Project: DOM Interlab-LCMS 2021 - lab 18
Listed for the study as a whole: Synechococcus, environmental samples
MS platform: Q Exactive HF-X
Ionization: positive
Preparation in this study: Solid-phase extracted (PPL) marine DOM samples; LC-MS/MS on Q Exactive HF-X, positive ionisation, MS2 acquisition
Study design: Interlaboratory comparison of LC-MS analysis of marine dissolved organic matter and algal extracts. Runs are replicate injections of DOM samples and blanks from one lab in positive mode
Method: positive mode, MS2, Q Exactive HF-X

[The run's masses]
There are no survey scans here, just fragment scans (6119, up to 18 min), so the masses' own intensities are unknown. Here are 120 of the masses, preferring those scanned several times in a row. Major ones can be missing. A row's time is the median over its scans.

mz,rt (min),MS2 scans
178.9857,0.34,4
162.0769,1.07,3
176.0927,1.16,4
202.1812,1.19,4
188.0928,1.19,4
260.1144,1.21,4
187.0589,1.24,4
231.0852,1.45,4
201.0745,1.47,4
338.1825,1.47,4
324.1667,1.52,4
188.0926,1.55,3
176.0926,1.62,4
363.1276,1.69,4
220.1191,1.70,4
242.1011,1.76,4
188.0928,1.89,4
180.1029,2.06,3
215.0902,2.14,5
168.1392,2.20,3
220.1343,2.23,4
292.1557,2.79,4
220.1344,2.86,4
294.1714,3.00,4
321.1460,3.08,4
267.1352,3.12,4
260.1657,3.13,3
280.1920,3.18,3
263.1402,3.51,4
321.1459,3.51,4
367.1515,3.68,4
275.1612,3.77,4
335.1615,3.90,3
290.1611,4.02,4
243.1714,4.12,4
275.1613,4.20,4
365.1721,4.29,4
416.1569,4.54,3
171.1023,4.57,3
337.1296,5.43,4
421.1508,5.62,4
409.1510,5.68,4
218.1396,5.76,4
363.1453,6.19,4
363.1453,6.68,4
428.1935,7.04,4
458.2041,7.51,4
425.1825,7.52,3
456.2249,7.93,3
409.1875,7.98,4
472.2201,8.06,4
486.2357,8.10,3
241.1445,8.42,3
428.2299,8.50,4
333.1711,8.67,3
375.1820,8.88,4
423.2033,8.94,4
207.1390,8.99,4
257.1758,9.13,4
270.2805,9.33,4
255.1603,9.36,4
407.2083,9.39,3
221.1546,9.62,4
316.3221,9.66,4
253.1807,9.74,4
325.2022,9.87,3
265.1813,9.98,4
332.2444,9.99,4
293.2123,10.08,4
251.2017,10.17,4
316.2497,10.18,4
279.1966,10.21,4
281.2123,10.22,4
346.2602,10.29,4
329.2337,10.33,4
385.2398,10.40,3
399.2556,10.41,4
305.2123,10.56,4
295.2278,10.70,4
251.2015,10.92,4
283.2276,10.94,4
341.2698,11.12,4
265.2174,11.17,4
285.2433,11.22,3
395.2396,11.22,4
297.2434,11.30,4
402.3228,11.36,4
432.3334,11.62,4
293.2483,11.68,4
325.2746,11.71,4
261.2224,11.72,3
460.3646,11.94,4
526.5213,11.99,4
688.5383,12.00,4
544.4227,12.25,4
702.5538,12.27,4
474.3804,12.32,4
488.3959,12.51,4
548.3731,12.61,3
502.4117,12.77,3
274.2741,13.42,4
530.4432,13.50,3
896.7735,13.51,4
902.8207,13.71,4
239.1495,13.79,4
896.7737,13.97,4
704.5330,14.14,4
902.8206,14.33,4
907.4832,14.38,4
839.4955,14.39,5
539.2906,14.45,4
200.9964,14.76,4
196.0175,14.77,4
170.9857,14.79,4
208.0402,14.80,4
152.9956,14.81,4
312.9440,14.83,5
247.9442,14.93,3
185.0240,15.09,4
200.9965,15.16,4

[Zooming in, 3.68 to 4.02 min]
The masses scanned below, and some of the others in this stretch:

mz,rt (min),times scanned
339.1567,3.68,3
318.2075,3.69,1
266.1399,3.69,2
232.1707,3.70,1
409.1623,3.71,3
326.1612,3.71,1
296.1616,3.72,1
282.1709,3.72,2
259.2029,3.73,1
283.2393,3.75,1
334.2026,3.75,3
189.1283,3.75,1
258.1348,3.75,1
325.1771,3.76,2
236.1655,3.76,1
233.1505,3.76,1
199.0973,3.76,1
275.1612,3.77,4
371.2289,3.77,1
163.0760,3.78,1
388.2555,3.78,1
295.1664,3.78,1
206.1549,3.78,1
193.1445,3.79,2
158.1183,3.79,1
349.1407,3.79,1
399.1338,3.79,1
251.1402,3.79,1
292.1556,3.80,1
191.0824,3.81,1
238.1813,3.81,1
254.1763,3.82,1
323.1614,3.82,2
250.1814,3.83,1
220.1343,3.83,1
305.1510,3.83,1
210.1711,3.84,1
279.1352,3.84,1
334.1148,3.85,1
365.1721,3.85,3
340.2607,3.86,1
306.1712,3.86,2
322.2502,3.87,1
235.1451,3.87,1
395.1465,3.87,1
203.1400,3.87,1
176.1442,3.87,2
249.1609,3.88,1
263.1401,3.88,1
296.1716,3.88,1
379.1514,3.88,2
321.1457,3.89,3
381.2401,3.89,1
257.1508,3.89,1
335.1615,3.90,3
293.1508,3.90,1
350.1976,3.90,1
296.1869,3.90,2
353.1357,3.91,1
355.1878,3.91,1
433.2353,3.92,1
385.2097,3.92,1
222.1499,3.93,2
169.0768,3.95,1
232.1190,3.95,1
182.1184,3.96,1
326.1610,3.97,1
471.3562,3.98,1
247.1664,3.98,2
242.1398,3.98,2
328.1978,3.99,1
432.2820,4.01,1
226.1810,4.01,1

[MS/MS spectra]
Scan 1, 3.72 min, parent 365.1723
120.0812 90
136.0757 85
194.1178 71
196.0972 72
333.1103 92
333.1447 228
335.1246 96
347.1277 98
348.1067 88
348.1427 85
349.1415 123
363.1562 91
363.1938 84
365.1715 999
Ion formula probably C18H25N2O6+. Confidence 0.86.
Assigned peaks:
  m/z 120.0812 C8H10N+
  m/z 136.0757 C8H10NO+
  m/z 194.1178 C11H16NO2+
  m/z 196.0972 C10H14NO3+
  m/z 333.1447 C17H21N2O5+ loss of CH4O
  m/z 335.1246 C16H19N2O6+ loss of C2H6
  m/z 349.1415 C17H21N2O6+ loss of CH4
  m/z 365.1715 precursor

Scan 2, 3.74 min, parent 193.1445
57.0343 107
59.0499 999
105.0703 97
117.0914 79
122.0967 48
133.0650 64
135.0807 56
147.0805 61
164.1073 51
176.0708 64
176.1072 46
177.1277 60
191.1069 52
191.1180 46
Likely formula C9H20O4 ([M+H]+, ion C9H21O4+). Confidence 0.99. Likely class: Organooxygen compounds.
Assigned peaks:
  m/z 57.0343 C3H5O+
  m/z 59.0499 C3H7O+
  m/z 105.0703 C8H9+
  m/z 117.0914 C6H13O2+ loss of C3H8O2

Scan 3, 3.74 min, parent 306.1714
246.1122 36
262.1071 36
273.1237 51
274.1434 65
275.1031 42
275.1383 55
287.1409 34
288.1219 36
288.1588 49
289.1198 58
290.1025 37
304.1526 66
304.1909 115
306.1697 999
No confident match or formula.

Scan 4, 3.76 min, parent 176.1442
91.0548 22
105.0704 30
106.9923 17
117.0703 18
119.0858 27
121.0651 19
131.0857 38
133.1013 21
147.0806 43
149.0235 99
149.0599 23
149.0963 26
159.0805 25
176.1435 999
Precursor loses C2H7N to 131.0857, C3H9N to 117.0703. Low-mass fragments fit 133.1013 C10H13+, 131.0857 C10H11+, 119.0858 C9H11+, 117.0703 C9H9+, 105.0704 C8H9+, 91.0548 C7H7+.

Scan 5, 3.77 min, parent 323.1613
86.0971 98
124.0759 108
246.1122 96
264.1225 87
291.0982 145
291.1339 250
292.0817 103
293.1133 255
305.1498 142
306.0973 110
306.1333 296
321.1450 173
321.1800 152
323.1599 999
The ion is C16H23N2O5+. Confidence 0.98.
Assigned peaks:
  m/z 86.0971 C5H12N+
  m/z 124.0759 C7H10NO+
  m/z 246.1122 C14H16NO3+ loss of C2H7NO2
  m/z 264.1225 C14H18NO4+ loss of C2H5NO
  m/z 291.1339 C15H19N2O4+ loss of CH4O
  m/z 293.1133 C14H17N2O5+ loss of C2H6
  m/z 305.1498 C16H21N2O4+ loss of H2O
  m/z 306.1333 C16H20NO5+ loss of NH3
  m/z 323.1599 precursor

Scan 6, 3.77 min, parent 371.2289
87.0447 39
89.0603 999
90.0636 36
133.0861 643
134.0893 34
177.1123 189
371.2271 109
Best structure, with high confidence: Octaethylene glycol, OCCOCCOCCOCCOCCOCCOCCOCCO (C16H34O9, [M+H]+). Confidence 0.91. Likely class: Organooxygen compounds.
Assigned peaks:
  m/z 89.0603 C4H9O2+
  m/z 133.0861 C6H13O3+
  m/z 177.1123 C8H17O4+
  m/z 371.2271 precursor
Structure candidates for C16H34O9 [M+H]+, most likely first:
  91% Octaethylene glycol, OCCOCCOCCOCCOCCOCCOCCOCCO
  9% not listed

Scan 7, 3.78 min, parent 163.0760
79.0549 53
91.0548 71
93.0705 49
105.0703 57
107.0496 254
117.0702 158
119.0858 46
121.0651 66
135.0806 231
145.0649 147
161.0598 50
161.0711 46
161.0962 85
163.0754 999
The ion is C10H11O2+. Confidence 1.00.
Assigned peaks:
  m/z 79.0549 C6H7+ loss of C4H4O2
  m/z 91.0548 C7H7+ loss of C3H4O2
  m/z 93.0705 C7H9+ loss of C3H2O2
  m/z 105.0703 C8H9+ loss of C2H2O2
  m/z 107.0496 C7H7O+ loss of C3H4O
  m/z 117.0702 C9H9+ loss of CH2O2
  m/z 119.0858 C9H11+ loss of CO2
  m/z 121.0651 C8H9O+ loss of C2H2O
  m/z 135.0806 C9H11O+ loss of CO
  m/z 145.0649 C10H9O+ loss of H2O
  m/z 163.0754 precursor

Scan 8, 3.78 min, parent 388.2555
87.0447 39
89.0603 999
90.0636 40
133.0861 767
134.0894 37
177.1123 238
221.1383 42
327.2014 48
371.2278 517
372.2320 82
Comes out with scan 6, and the two masses fit one molecule, C16H34O9, as [M+H]+ there and [M+NH4]+ here. Best structure, with high confidence: Octaethylene glycol, OCCOCCOCCOCCOCCOCCOCCOCCO (C16H34O9, [M+NH4]+). Confidence 0.91. Likely class: Organooxygen compounds.
Assigned peaks:
  m/z 89.0603 C4H9O2+
  m/z 133.0861 C6H13O3+
  m/z 177.1123 C8H17O4+
  m/z 327.2014 C14H31O8+ loss of C2H7NO
  m/z 371.2278 C16H35O9+ loss of NH3
Structure candidates for C16H34O9 [M+NH4]+, most likely first:
  91% Octaethylene glycol, OCCOCCOCCOCCOCCOCCOCCOCCO
  9% not listed

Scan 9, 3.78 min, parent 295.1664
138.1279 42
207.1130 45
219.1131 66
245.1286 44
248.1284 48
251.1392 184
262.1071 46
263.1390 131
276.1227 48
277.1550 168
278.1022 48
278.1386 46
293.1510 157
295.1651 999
The ion is C15H23N2O4+. Confidence 1.00.
Assigned peaks:
  m/z 138.1279 C9H16N+
  m/z 207.1130 C11H15N2O2+ loss of C4H8O2
  m/z 219.1131 C12H15N2O2+ loss of C3H8O2
  m/z 245.1286 C14H17N2O2+
  m/z 248.1284 C14H18NO3+ loss of CH5NO
  m/z 251.1392 C13H19N2O3+ loss of C2H4O
  m/z 263.1390 C14H19N2O3+ loss of CH4O
  m/z 277.1550 C15H21N2O3+ loss of H2O
  m/z 278.1386 C15H20NO4+ loss of NH3
  m/z 295.1651 precursor

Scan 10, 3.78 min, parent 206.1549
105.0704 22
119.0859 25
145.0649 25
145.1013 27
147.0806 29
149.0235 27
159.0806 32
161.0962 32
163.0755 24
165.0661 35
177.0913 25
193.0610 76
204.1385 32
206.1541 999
Ion formula probably C13H20NO+.

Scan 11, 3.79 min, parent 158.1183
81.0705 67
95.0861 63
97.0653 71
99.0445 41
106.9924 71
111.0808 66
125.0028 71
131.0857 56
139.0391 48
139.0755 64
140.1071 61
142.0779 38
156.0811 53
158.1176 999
The ion is C8H16NO2+. Confidence 0.97.
Assigned peaks:
  m/z 81.0705 C6H9+ loss of C2H7NO2
  m/z 95.0861 C7H11+ loss of CH5NO2
  m/z 97.0653 C6H9O+ loss of C2H7NO
  m/z 99.0445 C5H7O2+ loss of C3H9N
  m/z 111.0808 C7H11O+ loss of CH5NO
  m/z 140.1071 C8H14NO+ loss of H2O
  m/z 158.1176 precursor
Structure candidates, most likely first:
  19% Vinylcyclohexene dioxide, C1CC2OC2CC1C1CO1 as [M+NH4]+
  8% 3-(aminomethyl)hept-4-enoic acid, CCC=CC(CN)CC(=O)O as [M+H]+
  3% 4,5-dimethyl-3-oxohexanamide, CC(C)C(C)C(=O)CC(N)=O as [M+H]+
  70% not listed

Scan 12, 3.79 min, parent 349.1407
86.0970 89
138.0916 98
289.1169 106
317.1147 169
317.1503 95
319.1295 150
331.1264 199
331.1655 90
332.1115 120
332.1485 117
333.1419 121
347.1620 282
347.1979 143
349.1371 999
Precursor loses CH2O to 319.1295, CH4O to 317.1147. Low-mass fragments fit 86.0970 C5H12N+.

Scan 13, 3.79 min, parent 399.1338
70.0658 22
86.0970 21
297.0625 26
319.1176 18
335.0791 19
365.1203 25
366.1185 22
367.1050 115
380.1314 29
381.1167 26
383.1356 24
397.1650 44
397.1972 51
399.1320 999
Low-mass fragments fit 86.0970 C5H12N+, 70.0658 C4H8N+.

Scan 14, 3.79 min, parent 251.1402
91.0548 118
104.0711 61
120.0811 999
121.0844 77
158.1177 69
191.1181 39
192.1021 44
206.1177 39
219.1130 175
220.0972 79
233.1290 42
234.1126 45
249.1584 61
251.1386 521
The ion is C13H19N2O3+. Confidence 1.00. Likely class: Carboxylic acids and derivatives.
Assigned peaks:
  m/z 91.0548 C7H7+
  m/z 104.0711 C4H10NO2+
  m/z 120.0811 C8H10N+
  m/z 158.1177 C8H16NO2+ loss of C5H3NO
  m/z 192.1021 C11H14NO2+ loss of C2H5NO
  m/z 219.1130 C12H15N2O2+ loss of CH4O
  m/z 220.0972 C12H14NO3+ loss of CH5N
  m/z 233.1290 C13H17N2O2+ loss of H2O
  m/z 234.1126 C13H16NO3+ loss of NH3
  m/z 251.1386 precursor

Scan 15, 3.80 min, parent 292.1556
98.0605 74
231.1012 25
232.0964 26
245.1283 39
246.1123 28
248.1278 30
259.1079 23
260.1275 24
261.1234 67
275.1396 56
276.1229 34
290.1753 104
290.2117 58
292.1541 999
Precursor loses C2H6O to 246.1123. Low-mass fragments fit 98.0605 C5H8NO+.

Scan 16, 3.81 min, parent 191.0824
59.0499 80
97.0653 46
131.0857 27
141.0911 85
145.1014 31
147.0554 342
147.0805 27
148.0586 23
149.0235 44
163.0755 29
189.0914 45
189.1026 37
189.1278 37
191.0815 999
Tentatively 3-(2-Hydroxyethyl)quinazolin-4(3H)-one, O=c1c2ccccc2ncn1CCO or a related isomer (C10H10N2O2, [M+H]+). Confidence 0.50.
Assigned peaks:
  m/z 59.0499 C3H7O+
  m/z 97.0653 C6H9O+ loss of C4H2N2O
  m/z 147.0554 C8H7N2O+ loss of C2H4O
  m/z 191.0815 precursor
Structure candidates for C10H10N2O2 [M+H]+, most likely first:
  16% 3-(2-Hydroxyethyl)quinazolin-4(3H)-one, O=c1c2ccccc2ncn1CCO
  84% not listed

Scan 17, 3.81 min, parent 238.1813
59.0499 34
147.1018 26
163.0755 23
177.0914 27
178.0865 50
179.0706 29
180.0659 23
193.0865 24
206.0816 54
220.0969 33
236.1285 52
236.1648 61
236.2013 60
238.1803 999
Ion formula probably C14H24NO2+.

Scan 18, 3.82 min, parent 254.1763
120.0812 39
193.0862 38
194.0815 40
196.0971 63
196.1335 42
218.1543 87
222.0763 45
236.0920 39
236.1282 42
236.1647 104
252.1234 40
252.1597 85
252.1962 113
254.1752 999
Likely formula C14H23NO3 ([M+H]+, ion C14H24NO3+).

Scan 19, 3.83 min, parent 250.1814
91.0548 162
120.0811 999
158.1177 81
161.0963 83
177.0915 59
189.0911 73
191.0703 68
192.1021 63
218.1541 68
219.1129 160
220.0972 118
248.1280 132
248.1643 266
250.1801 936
Likely formula C15H23NO2 ([M+H]+, ion C15H24NO2+). Confidence 0.85.
Assigned peaks:
  m/z 91.0548 C7H7+
  m/z 120.0811 C8H10N+
  m/z 158.1177 C8H16NO2+ loss of C7H8
  m/z 161.0963 C11H13O+ loss of C4H11NO
  m/z 177.0915 C11H13O2+ loss of C4H11N
  m/z 192.1021 C11H14NO2+ loss of C4H10
  m/z 218.1541 C14H20NO+ loss of CH4O
  m/z 250.1801 precursor

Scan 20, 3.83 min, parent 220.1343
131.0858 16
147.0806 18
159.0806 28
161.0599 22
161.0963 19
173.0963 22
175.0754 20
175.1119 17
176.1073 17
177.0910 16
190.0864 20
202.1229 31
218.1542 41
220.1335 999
Likely formula C13H17NO2 ([M+H]+, ion C13H18NO2+). Confidence 0.78.
Assigned peaks:
  m/z 131.0858 C10H11+ loss of C3H7NO2
  m/z 147.0806 C10H11O+ loss of C3H7NO
  m/z 159.0806 C11H11O+ loss of C2H7NO
  m/z 161.0599 C10H9O2+ loss of C3H9N
  m/z 161.0963 C11H13O+ loss of C2H5NO
  m/z 173.0963 C12H13O+ loss of CH5NO
  m/z 175.0754 C11H11O2+ loss of C2H7N
  m/z 175.1119 C12H15O+ loss of CH3NO
  m/z 176.1073 C11H14NO+ loss of C2H4O
  m/z 177.0910 C11H13O2+ loss of C2H5N
  m/z 190.0864 C11H12NO2+ loss of C2H6
  m/z 202.1229 C13H16NO+ loss of H2O
  m/z 220.1335 precursor

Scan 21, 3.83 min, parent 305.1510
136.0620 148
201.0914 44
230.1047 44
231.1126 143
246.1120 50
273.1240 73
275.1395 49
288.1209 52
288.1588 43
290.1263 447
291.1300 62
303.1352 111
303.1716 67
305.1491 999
Ion formula probably C16H21N2O4+. Confidence 0.72.
Assigned peaks:
  m/z 201.0914 C13H13O2+
  m/z 231.1126 C13H15N2O2+ loss of C3H6O2
  m/z 246.1120 C14H16NO3+ loss of C2H5NO
  m/z 273.1240 C15H17N2O3+ loss of CH4O
  m/z 275.1395 C15H19N2O3+ loss of CH2O
  m/z 290.1263 C15H18N2O4+•
  m/z 305.1491 precursor

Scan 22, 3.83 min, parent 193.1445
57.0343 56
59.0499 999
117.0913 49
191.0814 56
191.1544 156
Likely formula C9H20O4 ([M+H]+, ion C9H21O4+). Confidence 0.91. Likely class: Organooxygen compounds. A better scan would help confirm this.
Assigned peaks:
  m/z 57.0343 C3H5O+
  m/z 59.0499 C3H7O+
  m/z 117.0913 C6H13O2+ loss of C3H8O2

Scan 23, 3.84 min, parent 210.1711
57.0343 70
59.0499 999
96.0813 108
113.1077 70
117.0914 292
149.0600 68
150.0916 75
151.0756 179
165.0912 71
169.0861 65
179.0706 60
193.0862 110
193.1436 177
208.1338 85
Comes out with scan 2, and the two masses fit one molecule, C9H20O4, as [M+H]+ there and [M+NH4]+ here. That would make the ion C9H24NO4+.
Assigned peaks:
  m/z 57.0343 C3H5O+
  m/z 59.0499 C3H7O+
  m/z 117.0914 C6H13O2+
  m/z 193.1436 C9H21O4+ loss of NH3

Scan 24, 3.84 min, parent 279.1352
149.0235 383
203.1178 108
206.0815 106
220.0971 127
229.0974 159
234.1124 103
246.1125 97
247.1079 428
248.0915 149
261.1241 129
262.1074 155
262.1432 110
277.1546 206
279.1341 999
Likely formula C14H18N2O4 ([M+H]+, ion C14H19N2O4+). Confidence 0.79.
Assigned peaks:
  m/z 149.0235 C8H5O3+
  m/z 203.1178 C12H15N2O+ loss of C2H4O3
  m/z 206.0815 C11H12NO3+ loss of C3H7NO
  m/z 220.0971 C12H14NO3+ loss of C2H5NO
  m/z 229.0974 C13H13N2O2+
  m/z 234.1124 C13H16NO3+ loss of CH3NO
  m/z 247.1079 C13H15N2O3+ loss of CH4O
  m/z 248.0915 C13H14NO4+ loss of CH5N
  m/z 261.1241 C14H17N2O3+ loss of H2O
  m/z 262.1074 C14H16NO4+ loss of NH3
  m/z 279.1341 precursor

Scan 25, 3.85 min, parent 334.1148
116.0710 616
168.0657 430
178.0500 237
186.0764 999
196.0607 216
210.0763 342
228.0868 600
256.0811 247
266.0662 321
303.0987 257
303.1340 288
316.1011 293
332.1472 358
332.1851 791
Likely formula C13H19NO9 ([M+H]+, ion C13H20NO9+). Confidence 0.72.
Assigned peaks:
  m/z 116.0710 C5H10NO2+
  m/z 168.0657 C8H10NO3+
  m/z 178.0500 C9H8NO3+
  m/z 186.0764 C8H12NO4+
  m/z 196.0607 C9H10NO4+
  m/z 210.0763 C10H12NO4+
  m/z 228.0868 C10H14NO5+
  m/z 256.0811 C11H14NO6+ loss of C2H6O3
  m/z 266.0662 C12H12NO6+

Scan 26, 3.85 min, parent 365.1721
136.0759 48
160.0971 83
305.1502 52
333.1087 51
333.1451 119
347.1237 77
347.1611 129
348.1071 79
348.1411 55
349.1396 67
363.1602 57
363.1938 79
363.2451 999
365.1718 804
Ion formula probably C18H25N2O6+.

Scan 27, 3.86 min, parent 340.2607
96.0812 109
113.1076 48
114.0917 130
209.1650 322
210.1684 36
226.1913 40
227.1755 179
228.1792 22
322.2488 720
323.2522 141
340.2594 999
Likely O=C1CCCCCNC(=O)CCCCCNC(=O)CCCCCN1 (C18H33N3O3, [M+H]+). Confidence 0.75. Likely class: Lactams.
Assigned peaks:
  m/z 96.0812 C6H10N+
  m/z 113.1076 C6H13N2+
  m/z 114.0917 C6H12NO+
  m/z 209.1650 C12H21N2O+
  m/z 226.1913 C12H24N3O+
  m/z 227.1755 C12H23N2O2+
  m/z 322.2488 C18H32N3O2+ loss of H2O
  m/z 340.2594 precursor
Structure candidates for C18H33N3O3 [M+H]+, most likely first:
  75% O=C1CCCCCNC(=O)CCCCCNC(=O)CCCCCN1
  25% not listed

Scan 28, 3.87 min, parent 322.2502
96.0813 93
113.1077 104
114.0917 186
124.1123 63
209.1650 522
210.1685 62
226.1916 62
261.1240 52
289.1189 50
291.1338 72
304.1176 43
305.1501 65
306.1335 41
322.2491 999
Elutes with scan 27, and the two masses fit one molecule, C18H33N3O3, as [M+H]+ there and [M+H-H2O]+ here. The ion is then C18H32N3O2+.
Assigned peaks:
  m/z 96.0813 C6H10N+
  m/z 113.1077 C6H13N2+
  m/z 114.0917 C6H12NO+
  m/z 124.1123 C8H14N+
  m/z 209.1650 C12H21N2O+
  m/z 226.1916 C12H24N3O+ loss of C6H8O
  m/z 322.2491 precursor

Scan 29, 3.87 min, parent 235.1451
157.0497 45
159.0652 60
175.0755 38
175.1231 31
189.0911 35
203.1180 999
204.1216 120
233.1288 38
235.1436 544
Ion formula probably C13H19N2O2+. Confidence 0.85.
Assigned peaks:
  m/z 203.1180 C12H15N2O+ loss of CH4O
  m/z 235.1436 precursor

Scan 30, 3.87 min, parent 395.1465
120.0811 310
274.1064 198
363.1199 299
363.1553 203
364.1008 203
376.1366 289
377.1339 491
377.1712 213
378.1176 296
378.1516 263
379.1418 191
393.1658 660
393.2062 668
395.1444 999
Precursor loses H2O to 377.1339, CH4O to 363.1199. Low-mass fragments fit 120.0811 C8H10N+.

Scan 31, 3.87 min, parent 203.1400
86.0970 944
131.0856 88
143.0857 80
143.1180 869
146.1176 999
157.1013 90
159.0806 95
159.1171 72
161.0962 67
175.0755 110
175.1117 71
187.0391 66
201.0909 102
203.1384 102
Likely formula C9H18N2O3 ([M+H]+, ion C9H19N2O3+). Confidence 0.88. Likely class: Carboxylic acids and derivatives. A better scan would help confirm this.
Assigned peaks:
  m/z 86.0970 C5H12N+
  m/z 143.1180 C7H15N2O+ loss of C2H4O2
  m/z 146.1176 C7H16NO2+ loss of C2H3NO
  m/z 203.1384 precursor
Structure candidates for C9H18N2O3 [M+H]+, most likely first:
  12% methyl (2S)-2-[(2-aminoacetyl)amino]-4-methylpentanoate, COC(=O)C(CC(C)C)NC(=O)CN
  88% not listed

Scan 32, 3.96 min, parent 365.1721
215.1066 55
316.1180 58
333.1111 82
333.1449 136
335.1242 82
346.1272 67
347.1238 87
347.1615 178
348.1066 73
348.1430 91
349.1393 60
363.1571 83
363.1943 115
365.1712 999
Ion formula probably C18H25N2O6+. Confidence 0.81.
Assigned peaks:
  m/z 215.1066 C14H15O2+
  m/z 316.1180 C17H18NO5+
  m/z 333.1449 C17H21N2O5+ loss of CH4O
  m/z 335.1242 C16H19N2O6+ loss of C2H6
  m/z 347.1615 C18H23N2O5+ loss of H2O
  m/z 348.1430 C18H22NO6+ loss of NH3
  m/z 349.1393 C17H21N2O6+ loss of CH4
  m/z 365.1712 precursor

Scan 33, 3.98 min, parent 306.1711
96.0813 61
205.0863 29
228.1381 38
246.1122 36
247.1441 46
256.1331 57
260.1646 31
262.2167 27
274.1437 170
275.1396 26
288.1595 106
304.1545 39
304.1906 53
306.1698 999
Likely formula C17H23NO4 ([M+H]+, ion C17H24NO4+). Confidence 0.78.
Assigned peaks:
  m/z 96.0813 C6H10N+
  m/z 205.0863 C12H13O3+
  m/z 228.1381 C15H18NO+ loss of C2H6O3
  m/z 246.1122 C14H16NO3+ loss of C3H8O
  m/z 256.1331 C16H18NO2+
  m/z 260.1646 C16H22NO2+ loss of CH2O2
  m/z 274.1437 C16H20NO3+ loss of CH4O
  m/z 288.1595 C17H22NO3+ loss of H2O
  m/z 306.1698 precursor
Structure candidates for C17H23NO4 [M+H]+, most likely first:
  10% COC1CC=C2CCN3CCCC4(O)COC(=O)C=C4C23C1
  3% COC1CC=C2CCN3CCCC4(CO)OC(=O)C=C4C23C1
  87% not listed

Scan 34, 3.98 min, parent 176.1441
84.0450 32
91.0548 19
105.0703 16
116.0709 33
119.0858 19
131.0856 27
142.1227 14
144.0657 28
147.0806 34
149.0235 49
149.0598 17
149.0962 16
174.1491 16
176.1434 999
Ion formula probably C12H18N+. Possibly formed in the source.

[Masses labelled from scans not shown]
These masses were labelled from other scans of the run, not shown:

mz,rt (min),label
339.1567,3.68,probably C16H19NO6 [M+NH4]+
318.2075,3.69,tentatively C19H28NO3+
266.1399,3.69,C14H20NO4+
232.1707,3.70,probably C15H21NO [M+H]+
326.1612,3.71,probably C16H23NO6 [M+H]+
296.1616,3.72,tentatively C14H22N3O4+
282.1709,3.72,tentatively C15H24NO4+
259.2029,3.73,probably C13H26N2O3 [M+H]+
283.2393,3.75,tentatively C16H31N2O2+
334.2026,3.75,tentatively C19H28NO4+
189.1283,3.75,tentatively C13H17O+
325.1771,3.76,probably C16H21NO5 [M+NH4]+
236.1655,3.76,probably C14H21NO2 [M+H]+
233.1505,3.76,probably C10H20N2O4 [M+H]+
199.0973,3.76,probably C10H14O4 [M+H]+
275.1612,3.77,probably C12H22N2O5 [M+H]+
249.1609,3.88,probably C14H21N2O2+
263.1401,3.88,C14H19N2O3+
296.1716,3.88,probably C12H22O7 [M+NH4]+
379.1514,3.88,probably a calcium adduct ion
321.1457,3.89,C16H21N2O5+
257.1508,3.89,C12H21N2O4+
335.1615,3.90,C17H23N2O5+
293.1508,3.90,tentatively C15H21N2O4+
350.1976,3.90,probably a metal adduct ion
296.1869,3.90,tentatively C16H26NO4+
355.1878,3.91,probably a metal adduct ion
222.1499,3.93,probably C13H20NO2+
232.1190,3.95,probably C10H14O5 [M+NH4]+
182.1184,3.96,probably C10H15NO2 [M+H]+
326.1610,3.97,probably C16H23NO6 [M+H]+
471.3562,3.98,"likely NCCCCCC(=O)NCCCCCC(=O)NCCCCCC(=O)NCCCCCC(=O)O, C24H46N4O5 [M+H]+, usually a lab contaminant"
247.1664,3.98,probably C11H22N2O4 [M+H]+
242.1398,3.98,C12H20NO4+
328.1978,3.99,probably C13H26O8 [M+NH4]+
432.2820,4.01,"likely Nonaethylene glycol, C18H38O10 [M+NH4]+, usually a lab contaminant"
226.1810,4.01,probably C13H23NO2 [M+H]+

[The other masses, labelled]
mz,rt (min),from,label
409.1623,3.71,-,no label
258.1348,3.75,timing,probably [M+H-NH3]+ of the molecule that gives 275.1612 (C12H22N2O5)
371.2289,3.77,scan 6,"Octaethylene glycol, C16H34O9 [M+H]+, usually a lab contaminant"
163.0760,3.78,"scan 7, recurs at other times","C10H11O2+ (perhaps background, or a peak's tail)"
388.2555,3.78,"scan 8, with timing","probably [M+NH4]+ of the molecule that gives 371.2289 (Octaethylene glycol), usually a lab contaminant"
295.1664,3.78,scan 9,C15H23N2O4+
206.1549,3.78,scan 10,tentatively C13H20NO+
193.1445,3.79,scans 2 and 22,probably C9H20O4 [M+H]+
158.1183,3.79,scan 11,C8H16NO2+
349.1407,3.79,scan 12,no label
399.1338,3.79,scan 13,no label
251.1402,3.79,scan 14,C13H19N2O3+
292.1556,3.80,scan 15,no label
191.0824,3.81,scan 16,"tentatively 3-(2-Hydroxyethyl)quinazolin-4(3H)-one or an isomer, C10H10N2O2 [M+H]+"
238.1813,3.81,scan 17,tentatively C14H24NO2+
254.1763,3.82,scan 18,probably C14H23NO3 [M+H]+
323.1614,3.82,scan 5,C16H23N2O5+
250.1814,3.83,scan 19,probably C15H23NO2 [M+H]+
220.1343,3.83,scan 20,probably C13H17NO2 [M+H]+
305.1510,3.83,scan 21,tentatively C16H21N2O4+
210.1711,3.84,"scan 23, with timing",probably [M+NH4]+ of the molecule that gives 193.1445 (C9H20O4)
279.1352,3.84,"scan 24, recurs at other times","probably C14H18N2O4 [M+H]+ (perhaps background, or a peak's tail)"
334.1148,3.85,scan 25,probably C13H19NO9 [M+H]+
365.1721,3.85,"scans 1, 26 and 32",tentatively C18H25N2O6+
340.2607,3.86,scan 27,"likely O=C1CCCCCNC(=O)CCCCCNC(=O)CCCCCN1, C18H33N3O3 [M+H]+, usually a lab contaminant"
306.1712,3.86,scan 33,probably C17H23NO4 [M+H]+
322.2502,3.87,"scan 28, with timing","probably [M+H-H2O]+ of the molecule that gives 340.2607 (likely O=C1CCCCCNC(=O)CCCCCNC(=O)CCCCCN1), usually a lab contaminant"
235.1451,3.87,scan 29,tentatively C13H19N2O2+
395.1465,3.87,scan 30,no label
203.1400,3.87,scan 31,probably C9H18N2O3 [M+H]+
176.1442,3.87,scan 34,tentatively C12H18N+
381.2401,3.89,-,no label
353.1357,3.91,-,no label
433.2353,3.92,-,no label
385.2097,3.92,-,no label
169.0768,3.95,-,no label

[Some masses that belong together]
- At 3.77 min, 2 masses probably come from one molecule, C12H22N2O5: 275.1612 [M+H]+ and 258.1348 [M+H-NH3]+.
- At 3.77 min, 2 masses probably come from one molecule, Octaethylene glycol (C16H34O9), usually a lab contaminant: 371.2289 [M+H]+ and 388.2555 [M+NH4]+.
- At 3.79 min, 2 masses probably come from one molecule, C9H20O4: 193.1445 [M+H]+ and 210.1711 [M+NH4]+.
- At 3.86 min, 2 masses probably come from one molecule, likely O=C1CCCCCNC(=O)CCCCCNC(=O)CCCCCN1 (C18H33N3O3), usually a lab contaminant: 340.2607 [M+H]+ and 322.2502 [M+H-H2O]+.